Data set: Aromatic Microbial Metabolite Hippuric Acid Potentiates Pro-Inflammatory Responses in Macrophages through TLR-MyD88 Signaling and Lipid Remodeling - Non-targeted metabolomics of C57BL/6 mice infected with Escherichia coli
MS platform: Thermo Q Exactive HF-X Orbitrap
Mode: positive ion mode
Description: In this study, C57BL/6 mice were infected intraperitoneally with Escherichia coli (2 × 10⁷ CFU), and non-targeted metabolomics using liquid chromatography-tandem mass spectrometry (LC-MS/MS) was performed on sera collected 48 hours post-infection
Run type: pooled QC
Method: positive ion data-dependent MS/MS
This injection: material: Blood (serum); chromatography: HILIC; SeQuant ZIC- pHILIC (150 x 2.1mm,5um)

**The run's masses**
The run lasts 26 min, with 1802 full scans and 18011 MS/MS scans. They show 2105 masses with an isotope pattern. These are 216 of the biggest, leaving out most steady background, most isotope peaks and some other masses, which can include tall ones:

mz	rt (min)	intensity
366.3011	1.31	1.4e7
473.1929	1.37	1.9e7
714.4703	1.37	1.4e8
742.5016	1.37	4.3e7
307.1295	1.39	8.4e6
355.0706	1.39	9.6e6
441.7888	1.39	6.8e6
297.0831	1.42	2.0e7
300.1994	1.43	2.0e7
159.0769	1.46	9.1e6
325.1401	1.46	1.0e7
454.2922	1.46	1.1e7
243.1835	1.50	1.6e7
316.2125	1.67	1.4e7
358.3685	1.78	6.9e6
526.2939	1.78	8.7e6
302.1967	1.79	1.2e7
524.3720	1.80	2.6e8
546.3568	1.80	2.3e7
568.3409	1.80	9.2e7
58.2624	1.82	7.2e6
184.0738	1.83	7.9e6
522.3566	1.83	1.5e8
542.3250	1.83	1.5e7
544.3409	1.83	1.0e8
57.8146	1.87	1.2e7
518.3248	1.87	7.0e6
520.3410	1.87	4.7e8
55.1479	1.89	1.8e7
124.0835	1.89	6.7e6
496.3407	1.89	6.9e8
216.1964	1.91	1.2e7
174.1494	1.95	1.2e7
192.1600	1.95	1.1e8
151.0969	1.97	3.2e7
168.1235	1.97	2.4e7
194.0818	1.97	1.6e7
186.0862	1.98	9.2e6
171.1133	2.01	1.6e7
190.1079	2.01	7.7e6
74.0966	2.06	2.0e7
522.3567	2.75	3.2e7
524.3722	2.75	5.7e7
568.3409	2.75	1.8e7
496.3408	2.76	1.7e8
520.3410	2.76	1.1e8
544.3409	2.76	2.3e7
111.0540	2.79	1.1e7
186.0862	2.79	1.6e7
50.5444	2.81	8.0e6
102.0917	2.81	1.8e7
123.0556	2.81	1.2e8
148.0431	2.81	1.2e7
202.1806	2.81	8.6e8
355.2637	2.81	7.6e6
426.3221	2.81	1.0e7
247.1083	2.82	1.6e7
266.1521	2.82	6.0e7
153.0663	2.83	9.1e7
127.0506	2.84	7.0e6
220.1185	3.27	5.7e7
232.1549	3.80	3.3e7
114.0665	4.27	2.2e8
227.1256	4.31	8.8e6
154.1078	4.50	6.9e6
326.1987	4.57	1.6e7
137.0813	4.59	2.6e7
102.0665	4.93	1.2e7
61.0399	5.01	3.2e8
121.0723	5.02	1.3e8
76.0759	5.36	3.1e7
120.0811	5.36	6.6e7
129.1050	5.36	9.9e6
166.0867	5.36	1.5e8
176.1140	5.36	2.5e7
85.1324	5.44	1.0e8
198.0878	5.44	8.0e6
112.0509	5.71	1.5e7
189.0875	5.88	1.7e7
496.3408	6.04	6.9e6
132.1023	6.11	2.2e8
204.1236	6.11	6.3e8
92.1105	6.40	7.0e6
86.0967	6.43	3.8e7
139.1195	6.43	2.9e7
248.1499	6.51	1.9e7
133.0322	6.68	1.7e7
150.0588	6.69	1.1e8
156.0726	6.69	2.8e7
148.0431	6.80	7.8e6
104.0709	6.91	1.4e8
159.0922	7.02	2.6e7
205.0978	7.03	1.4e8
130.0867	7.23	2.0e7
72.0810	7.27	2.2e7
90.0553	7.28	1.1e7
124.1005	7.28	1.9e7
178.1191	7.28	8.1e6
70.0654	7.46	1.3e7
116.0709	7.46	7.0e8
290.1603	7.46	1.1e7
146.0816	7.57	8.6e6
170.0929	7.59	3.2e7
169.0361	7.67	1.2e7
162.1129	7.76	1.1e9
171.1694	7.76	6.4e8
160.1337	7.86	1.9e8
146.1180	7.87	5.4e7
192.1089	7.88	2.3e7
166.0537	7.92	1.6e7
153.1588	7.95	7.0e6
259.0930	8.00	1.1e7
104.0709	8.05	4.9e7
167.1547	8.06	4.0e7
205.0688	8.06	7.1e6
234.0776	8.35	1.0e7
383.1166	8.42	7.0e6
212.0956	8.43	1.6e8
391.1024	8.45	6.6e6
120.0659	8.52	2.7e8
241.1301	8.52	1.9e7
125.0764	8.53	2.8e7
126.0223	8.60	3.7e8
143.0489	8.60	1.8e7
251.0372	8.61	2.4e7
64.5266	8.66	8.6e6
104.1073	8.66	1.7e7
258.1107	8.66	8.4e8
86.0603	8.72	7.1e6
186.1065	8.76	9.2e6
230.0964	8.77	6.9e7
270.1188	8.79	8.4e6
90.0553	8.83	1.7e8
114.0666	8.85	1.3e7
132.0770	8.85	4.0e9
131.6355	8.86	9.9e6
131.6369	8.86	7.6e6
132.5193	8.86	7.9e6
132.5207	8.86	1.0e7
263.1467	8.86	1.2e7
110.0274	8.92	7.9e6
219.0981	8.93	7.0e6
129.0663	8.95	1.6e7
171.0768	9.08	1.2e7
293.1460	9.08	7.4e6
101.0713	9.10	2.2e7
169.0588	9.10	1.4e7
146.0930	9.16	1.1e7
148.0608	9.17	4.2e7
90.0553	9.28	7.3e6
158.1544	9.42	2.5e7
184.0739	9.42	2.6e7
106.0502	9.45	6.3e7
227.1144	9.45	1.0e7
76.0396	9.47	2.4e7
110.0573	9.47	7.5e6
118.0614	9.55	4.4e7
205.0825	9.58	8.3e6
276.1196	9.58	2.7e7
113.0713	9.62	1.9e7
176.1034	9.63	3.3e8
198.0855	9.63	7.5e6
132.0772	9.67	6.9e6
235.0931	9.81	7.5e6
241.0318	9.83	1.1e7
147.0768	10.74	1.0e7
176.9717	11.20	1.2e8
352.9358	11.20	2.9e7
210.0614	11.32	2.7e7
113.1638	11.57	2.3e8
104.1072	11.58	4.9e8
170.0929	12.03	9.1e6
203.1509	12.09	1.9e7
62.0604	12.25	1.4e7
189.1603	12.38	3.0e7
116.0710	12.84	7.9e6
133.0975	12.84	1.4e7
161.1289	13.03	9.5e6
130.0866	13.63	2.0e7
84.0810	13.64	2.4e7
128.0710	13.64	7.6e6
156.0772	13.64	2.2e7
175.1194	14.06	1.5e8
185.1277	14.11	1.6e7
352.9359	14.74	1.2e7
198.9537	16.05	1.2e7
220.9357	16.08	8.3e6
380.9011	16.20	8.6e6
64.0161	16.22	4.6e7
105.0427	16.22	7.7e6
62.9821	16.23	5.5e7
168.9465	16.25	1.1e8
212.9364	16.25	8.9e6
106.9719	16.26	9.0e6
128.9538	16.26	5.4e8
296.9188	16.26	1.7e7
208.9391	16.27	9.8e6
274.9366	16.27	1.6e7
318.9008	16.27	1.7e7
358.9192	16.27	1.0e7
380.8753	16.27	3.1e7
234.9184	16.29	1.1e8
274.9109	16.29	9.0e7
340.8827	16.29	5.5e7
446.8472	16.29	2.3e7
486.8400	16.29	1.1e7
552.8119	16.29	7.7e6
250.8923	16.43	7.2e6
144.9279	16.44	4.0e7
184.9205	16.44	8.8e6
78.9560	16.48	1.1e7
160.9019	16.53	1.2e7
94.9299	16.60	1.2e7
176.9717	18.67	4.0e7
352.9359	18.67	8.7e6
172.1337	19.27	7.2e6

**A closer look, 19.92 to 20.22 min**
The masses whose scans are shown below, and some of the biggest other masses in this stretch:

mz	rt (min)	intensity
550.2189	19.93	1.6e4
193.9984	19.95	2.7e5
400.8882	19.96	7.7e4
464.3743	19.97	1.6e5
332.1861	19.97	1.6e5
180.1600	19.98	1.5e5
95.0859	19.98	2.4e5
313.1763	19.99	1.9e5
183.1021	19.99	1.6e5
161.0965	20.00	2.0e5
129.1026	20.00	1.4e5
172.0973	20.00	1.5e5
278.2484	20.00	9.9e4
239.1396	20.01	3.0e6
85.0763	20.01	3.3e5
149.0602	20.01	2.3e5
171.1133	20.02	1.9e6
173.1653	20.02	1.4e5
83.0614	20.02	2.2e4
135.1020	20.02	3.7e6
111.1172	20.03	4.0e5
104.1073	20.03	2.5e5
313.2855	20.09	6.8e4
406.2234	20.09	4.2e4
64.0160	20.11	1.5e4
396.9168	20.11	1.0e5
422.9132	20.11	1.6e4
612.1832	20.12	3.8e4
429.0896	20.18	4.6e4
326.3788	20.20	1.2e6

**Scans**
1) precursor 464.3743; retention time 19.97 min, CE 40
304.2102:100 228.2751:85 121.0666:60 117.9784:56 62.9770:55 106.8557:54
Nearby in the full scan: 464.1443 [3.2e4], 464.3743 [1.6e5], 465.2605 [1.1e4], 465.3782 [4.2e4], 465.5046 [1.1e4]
Tentative composition C28H50NO4+. Much of the strong signal is not assigned to this ion.

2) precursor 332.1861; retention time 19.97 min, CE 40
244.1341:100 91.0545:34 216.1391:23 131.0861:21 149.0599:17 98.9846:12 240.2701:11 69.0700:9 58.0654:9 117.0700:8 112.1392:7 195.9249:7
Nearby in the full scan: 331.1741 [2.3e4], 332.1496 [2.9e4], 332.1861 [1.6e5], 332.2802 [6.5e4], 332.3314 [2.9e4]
The ion is C19H26NO4+. (p = 0.95).
Fragment ions:
58.0654 = C3H8N+
69.0700 = C5H9+
91.0545 = C7H7+
117.0700 = C9H9+
131.0861 = C10H11+
149.0599 = C9H9O2+
216.1391 = C14H18NO+
244.1341 = C15H18NO2+ (loss of C4H8O2)

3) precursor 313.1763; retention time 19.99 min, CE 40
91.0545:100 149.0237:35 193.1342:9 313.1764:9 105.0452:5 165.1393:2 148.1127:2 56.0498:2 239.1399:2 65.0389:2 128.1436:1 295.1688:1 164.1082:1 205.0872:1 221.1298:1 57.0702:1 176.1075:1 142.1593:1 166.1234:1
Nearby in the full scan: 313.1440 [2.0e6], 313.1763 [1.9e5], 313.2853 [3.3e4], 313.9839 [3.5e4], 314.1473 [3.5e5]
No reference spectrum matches. Candidate ion formulas, none certain: C15H25N2O5+ 0.95. If right, neutral C15H24N2O5, [M+H]+. If C15H25N2O5+: peaks explained: 193.1342 C11H17N2O+, 149.0237 C8H5O3+, 105.0452 C6H5N2+, 91.0545 C7H7+. The spectrum may be mixed.

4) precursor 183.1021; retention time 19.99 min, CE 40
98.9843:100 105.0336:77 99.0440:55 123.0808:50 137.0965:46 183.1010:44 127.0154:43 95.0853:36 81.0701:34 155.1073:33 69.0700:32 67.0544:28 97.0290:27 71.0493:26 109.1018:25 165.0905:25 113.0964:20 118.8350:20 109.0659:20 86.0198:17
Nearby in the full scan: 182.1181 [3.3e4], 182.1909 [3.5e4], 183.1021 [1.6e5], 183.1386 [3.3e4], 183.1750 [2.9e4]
The ion is C10H15O3+. (p = 1.00).
Fragment ions:
67.0544 = C5H7+
69.0700 = C5H9+
71.0493 = C4H7O+
81.0701 = C6H9+
95.0853 = C7H11+ (loss of C3H4O3)
97.0290 = C5H5O2+ (loss of C5H10O)
99.0440 = C5H7O2+ (loss of C5H8O)
105.0336 = C7H5O+
109.0659 = C7H9O+ (loss of C3H6O2)
109.1018 = C8H13+ (loss of C2H2O3)
113.0964 = C7H13O+ (loss of C3H2O2)
123.0808 = C8H11O+ (loss of C2H4O2)
137.0965 = C9H13O+ (loss of CH2O2)
155.1073 = C9H15O2+ (loss of CO)
165.0905 = C10H13O2+ (loss of H2O)
183.1010 = C10H15O3+ (precursor)

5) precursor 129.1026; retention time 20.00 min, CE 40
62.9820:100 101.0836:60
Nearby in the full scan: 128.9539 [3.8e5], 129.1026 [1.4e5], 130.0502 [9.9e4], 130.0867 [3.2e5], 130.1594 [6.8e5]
Tentative composition C6H13N2O+. This ion alone may not settle the call. The spectrum may be mixed.

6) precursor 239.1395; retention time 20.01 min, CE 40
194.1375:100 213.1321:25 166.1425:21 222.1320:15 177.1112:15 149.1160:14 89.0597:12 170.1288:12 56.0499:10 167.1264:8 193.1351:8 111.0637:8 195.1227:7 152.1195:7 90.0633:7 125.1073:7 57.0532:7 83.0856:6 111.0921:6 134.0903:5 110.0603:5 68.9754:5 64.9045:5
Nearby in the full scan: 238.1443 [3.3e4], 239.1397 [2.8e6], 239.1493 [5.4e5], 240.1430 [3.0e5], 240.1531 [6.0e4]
Tentative composition C12H19N2O3+. This ion alone may not settle the call. Much of the strong signal is not assigned to this ion.

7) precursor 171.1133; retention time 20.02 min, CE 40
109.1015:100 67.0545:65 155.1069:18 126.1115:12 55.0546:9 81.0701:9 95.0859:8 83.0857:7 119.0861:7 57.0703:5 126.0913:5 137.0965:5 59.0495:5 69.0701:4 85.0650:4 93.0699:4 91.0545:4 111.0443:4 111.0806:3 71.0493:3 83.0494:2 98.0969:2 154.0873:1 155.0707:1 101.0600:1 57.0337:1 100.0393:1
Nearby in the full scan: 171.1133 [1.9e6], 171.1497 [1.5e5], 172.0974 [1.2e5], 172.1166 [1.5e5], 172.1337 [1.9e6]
The ion is C8H15N2O2+.

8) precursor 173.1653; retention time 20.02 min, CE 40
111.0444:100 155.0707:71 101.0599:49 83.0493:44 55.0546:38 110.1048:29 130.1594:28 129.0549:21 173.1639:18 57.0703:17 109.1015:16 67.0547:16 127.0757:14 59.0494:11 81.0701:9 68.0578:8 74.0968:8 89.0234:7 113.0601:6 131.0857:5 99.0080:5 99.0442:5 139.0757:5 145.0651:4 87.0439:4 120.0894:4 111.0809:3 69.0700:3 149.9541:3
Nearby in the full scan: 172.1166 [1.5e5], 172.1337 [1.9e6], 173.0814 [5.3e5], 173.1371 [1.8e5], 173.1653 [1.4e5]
C9H21N2O+; most likely C9H20N2O as [M+H]+. No structure assigned. The spectrum may be mixed.

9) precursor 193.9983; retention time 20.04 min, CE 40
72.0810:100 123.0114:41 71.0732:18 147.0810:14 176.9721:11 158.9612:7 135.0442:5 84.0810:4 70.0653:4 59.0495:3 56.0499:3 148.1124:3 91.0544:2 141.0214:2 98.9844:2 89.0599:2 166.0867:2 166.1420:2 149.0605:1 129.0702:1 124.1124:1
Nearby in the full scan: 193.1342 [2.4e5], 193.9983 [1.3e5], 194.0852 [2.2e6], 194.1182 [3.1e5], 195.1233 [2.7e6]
CH10NO6P2+; most likely CH6O6P2 as [M+NH4]+. No structure assigned. The spectrum may be mixed.

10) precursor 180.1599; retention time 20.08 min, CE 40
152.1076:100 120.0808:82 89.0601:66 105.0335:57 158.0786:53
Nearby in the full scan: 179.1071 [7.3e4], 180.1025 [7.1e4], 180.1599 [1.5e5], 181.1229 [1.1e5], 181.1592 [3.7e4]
Tentative composition C8H22NO3+.

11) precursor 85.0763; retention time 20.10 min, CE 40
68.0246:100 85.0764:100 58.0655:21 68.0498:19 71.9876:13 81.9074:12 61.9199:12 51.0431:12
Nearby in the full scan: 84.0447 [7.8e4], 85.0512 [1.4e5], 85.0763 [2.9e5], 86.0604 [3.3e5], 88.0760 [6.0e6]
Tentative composition C4H9N2+. May be an in-source fragment.

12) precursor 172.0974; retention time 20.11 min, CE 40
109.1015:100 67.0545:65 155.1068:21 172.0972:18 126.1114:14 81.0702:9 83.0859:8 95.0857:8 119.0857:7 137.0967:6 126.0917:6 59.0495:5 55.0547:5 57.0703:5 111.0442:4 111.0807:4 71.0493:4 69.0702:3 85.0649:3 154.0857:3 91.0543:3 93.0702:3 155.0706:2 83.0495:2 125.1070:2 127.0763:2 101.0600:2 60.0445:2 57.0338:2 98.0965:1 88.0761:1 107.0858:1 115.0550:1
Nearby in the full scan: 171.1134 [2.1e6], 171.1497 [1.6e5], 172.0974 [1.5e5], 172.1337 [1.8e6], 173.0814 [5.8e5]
The ion is C8H14NO3+. The spectrum may be mixed.

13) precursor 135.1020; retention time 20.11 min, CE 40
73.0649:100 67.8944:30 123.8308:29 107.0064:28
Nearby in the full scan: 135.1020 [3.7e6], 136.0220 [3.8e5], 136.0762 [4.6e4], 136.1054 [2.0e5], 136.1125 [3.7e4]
C6H15O3+; most likely C6H14O3 as [M+H]+. No structure assigned. (p = 0.78). Likely class: Organooxygen compounds.
Fragment ions:
73.0649 = C4H9O+ (loss of C2H6O2)
Possible structures for C6H14O3 [M+H]+ (probability):
2-(2-Ethoxyethoxy)ethanol, CCOCCOCCO, p=34%
1-methoxy-2-(methoxymethoxy)propane, COCOC(C)COC, p=4%
other, p=62%

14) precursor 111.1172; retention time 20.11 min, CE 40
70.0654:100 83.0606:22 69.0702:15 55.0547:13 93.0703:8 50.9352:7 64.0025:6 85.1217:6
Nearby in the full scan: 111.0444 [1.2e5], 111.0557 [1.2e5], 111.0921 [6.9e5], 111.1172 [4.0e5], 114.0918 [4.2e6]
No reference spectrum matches. No formula scored well. Fragments with one fitting formula: 69.0702 C5H9+, 55.0547 C4H7+. The spectrum may be mixed.

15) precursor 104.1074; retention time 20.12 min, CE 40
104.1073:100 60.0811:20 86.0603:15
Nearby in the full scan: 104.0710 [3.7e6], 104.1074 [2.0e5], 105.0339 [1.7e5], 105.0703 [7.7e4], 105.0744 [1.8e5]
Likely Choline, C[N+](C)(C)CCO or a close isomer (C5H14NO, [M]+). (p = 0.82) Likely class: Organonitrogen compounds. The spectrum may be mixed.
Fragment ions:
60.0811 = C3H10N+ (loss of C2H4O)
104.1073 = C5H14NO+ (precursor)
Possible structures for C5H14NO [M]+ (probability):
Choline, C[N+](C)(C)CCO, p=44%
other, p=56%

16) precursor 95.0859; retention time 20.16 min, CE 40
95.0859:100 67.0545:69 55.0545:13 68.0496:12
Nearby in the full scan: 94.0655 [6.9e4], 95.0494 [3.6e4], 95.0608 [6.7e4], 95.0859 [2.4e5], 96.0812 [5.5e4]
The ion is C7H11+. (p = 0.99).
Fragment ions:
55.0545 = C4H7+ (loss of C3H4)
67.0545 = C5H7+ (loss of C2H4)
95.0859 = C7H11+ (precursor)

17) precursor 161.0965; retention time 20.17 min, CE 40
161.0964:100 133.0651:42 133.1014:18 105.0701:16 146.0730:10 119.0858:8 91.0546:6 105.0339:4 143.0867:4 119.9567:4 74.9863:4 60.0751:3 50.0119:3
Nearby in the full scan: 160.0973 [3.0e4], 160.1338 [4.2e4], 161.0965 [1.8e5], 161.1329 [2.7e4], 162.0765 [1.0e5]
The ion is C11H13O+. (p = 1.00).
Fragment ions:
91.0546 = C7H7+ (loss of C4H6O)
105.0339 = C7H5O+ (loss of C4H8)
105.0701 = C8H9+ (loss of C3H4O)
119.0858 = C9H11+ (loss of C2H2O)
133.0651 = C9H9O+ (loss of C2H4)
133.1014 = C10H13+ (loss of CO)
143.0867 = C11H11+ (loss of H2O)
146.0730 = C10H10O+•
161.0964 = C11H13O+ (precursor)

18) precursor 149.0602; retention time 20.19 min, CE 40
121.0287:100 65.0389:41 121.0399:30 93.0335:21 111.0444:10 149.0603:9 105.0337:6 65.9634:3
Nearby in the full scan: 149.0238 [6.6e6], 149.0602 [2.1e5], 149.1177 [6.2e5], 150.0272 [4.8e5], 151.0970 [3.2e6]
The ion is C9H9O2+. (p = 1.00).
Fragment ions:
65.0389 = C5H5+ (loss of C4H4O2)
93.0335 = C6H5O+ (loss of C3H4O)
105.0337 = C7H5O+ (loss of C2H4O)
111.0444 = C6H7O2+ (loss of C3H2)
121.0287 = C7H5O2+ (loss of C2H4)
149.0603 = C9H9O2+ (precursor)
Possible structures for C9H10O3 [M+H-H2O]+ (probability):
Ethyl salicylate, CCOC(=O)c1ccccc1O, p=23%
2-Ethoxybenzoic acid, CCOc1ccccc1C(=O)O, p=3%
other, p=74%

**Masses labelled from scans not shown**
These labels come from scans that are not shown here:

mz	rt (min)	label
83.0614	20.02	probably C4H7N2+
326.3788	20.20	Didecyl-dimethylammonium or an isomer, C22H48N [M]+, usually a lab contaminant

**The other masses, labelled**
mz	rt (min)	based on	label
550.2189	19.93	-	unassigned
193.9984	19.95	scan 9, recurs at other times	probably CH6O6P2 [M+NH4]+ (the spectrum may be mixed) (perhaps background, or a peak's tail)
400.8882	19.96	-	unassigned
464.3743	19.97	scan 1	tentatively C28H50NO4+ (the spectrum may be mixed)
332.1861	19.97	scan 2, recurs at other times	C19H26NO4+ (perhaps background, or a peak's tail)
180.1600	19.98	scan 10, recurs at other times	tentatively C8H22NO3+ (perhaps background, or a peak's tail)
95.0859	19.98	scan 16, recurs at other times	C7H11+ (perhaps background, or a peak's tail)
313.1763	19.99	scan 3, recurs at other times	unassigned (perhaps background, or a peak's tail)
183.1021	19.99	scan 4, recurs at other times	C10H15O3+ (perhaps background, or a peak's tail)
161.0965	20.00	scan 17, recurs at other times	C11H13O+ (perhaps background, or a peak's tail)
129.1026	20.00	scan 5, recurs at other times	tentatively C6H13N2O+ (the spectrum may be mixed) (perhaps background, or a peak's tail)
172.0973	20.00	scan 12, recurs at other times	probably C8H14NO3+ (the spectrum may be mixed) (perhaps background, or a peak's tail)
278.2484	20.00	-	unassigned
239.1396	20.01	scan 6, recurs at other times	tentatively C12H19N2O3+ (the spectrum may be mixed) (perhaps background, or a peak's tail)
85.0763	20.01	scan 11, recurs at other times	tentatively C4H9N2+ (perhaps background, or a peak's tail)
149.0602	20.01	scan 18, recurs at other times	C9H9O2+ (perhaps background, or a peak's tail)
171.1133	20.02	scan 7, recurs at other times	probably C8H15N2O2+ (perhaps background, or a peak's tail)
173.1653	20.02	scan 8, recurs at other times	probably C9H20N2O [M+H]+ (the spectrum may be mixed) (perhaps background, or a peak's tail)
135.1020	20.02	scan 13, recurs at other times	probably C6H14O3 [M+H]+ (perhaps background, or a peak's tail)
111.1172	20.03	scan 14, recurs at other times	unassigned (perhaps background, or a peak's tail)
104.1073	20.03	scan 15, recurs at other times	likely Choline or an isomer, C5H14NO [M]+ (the spectrum may be mixed) (perhaps background, or a peak's tail)
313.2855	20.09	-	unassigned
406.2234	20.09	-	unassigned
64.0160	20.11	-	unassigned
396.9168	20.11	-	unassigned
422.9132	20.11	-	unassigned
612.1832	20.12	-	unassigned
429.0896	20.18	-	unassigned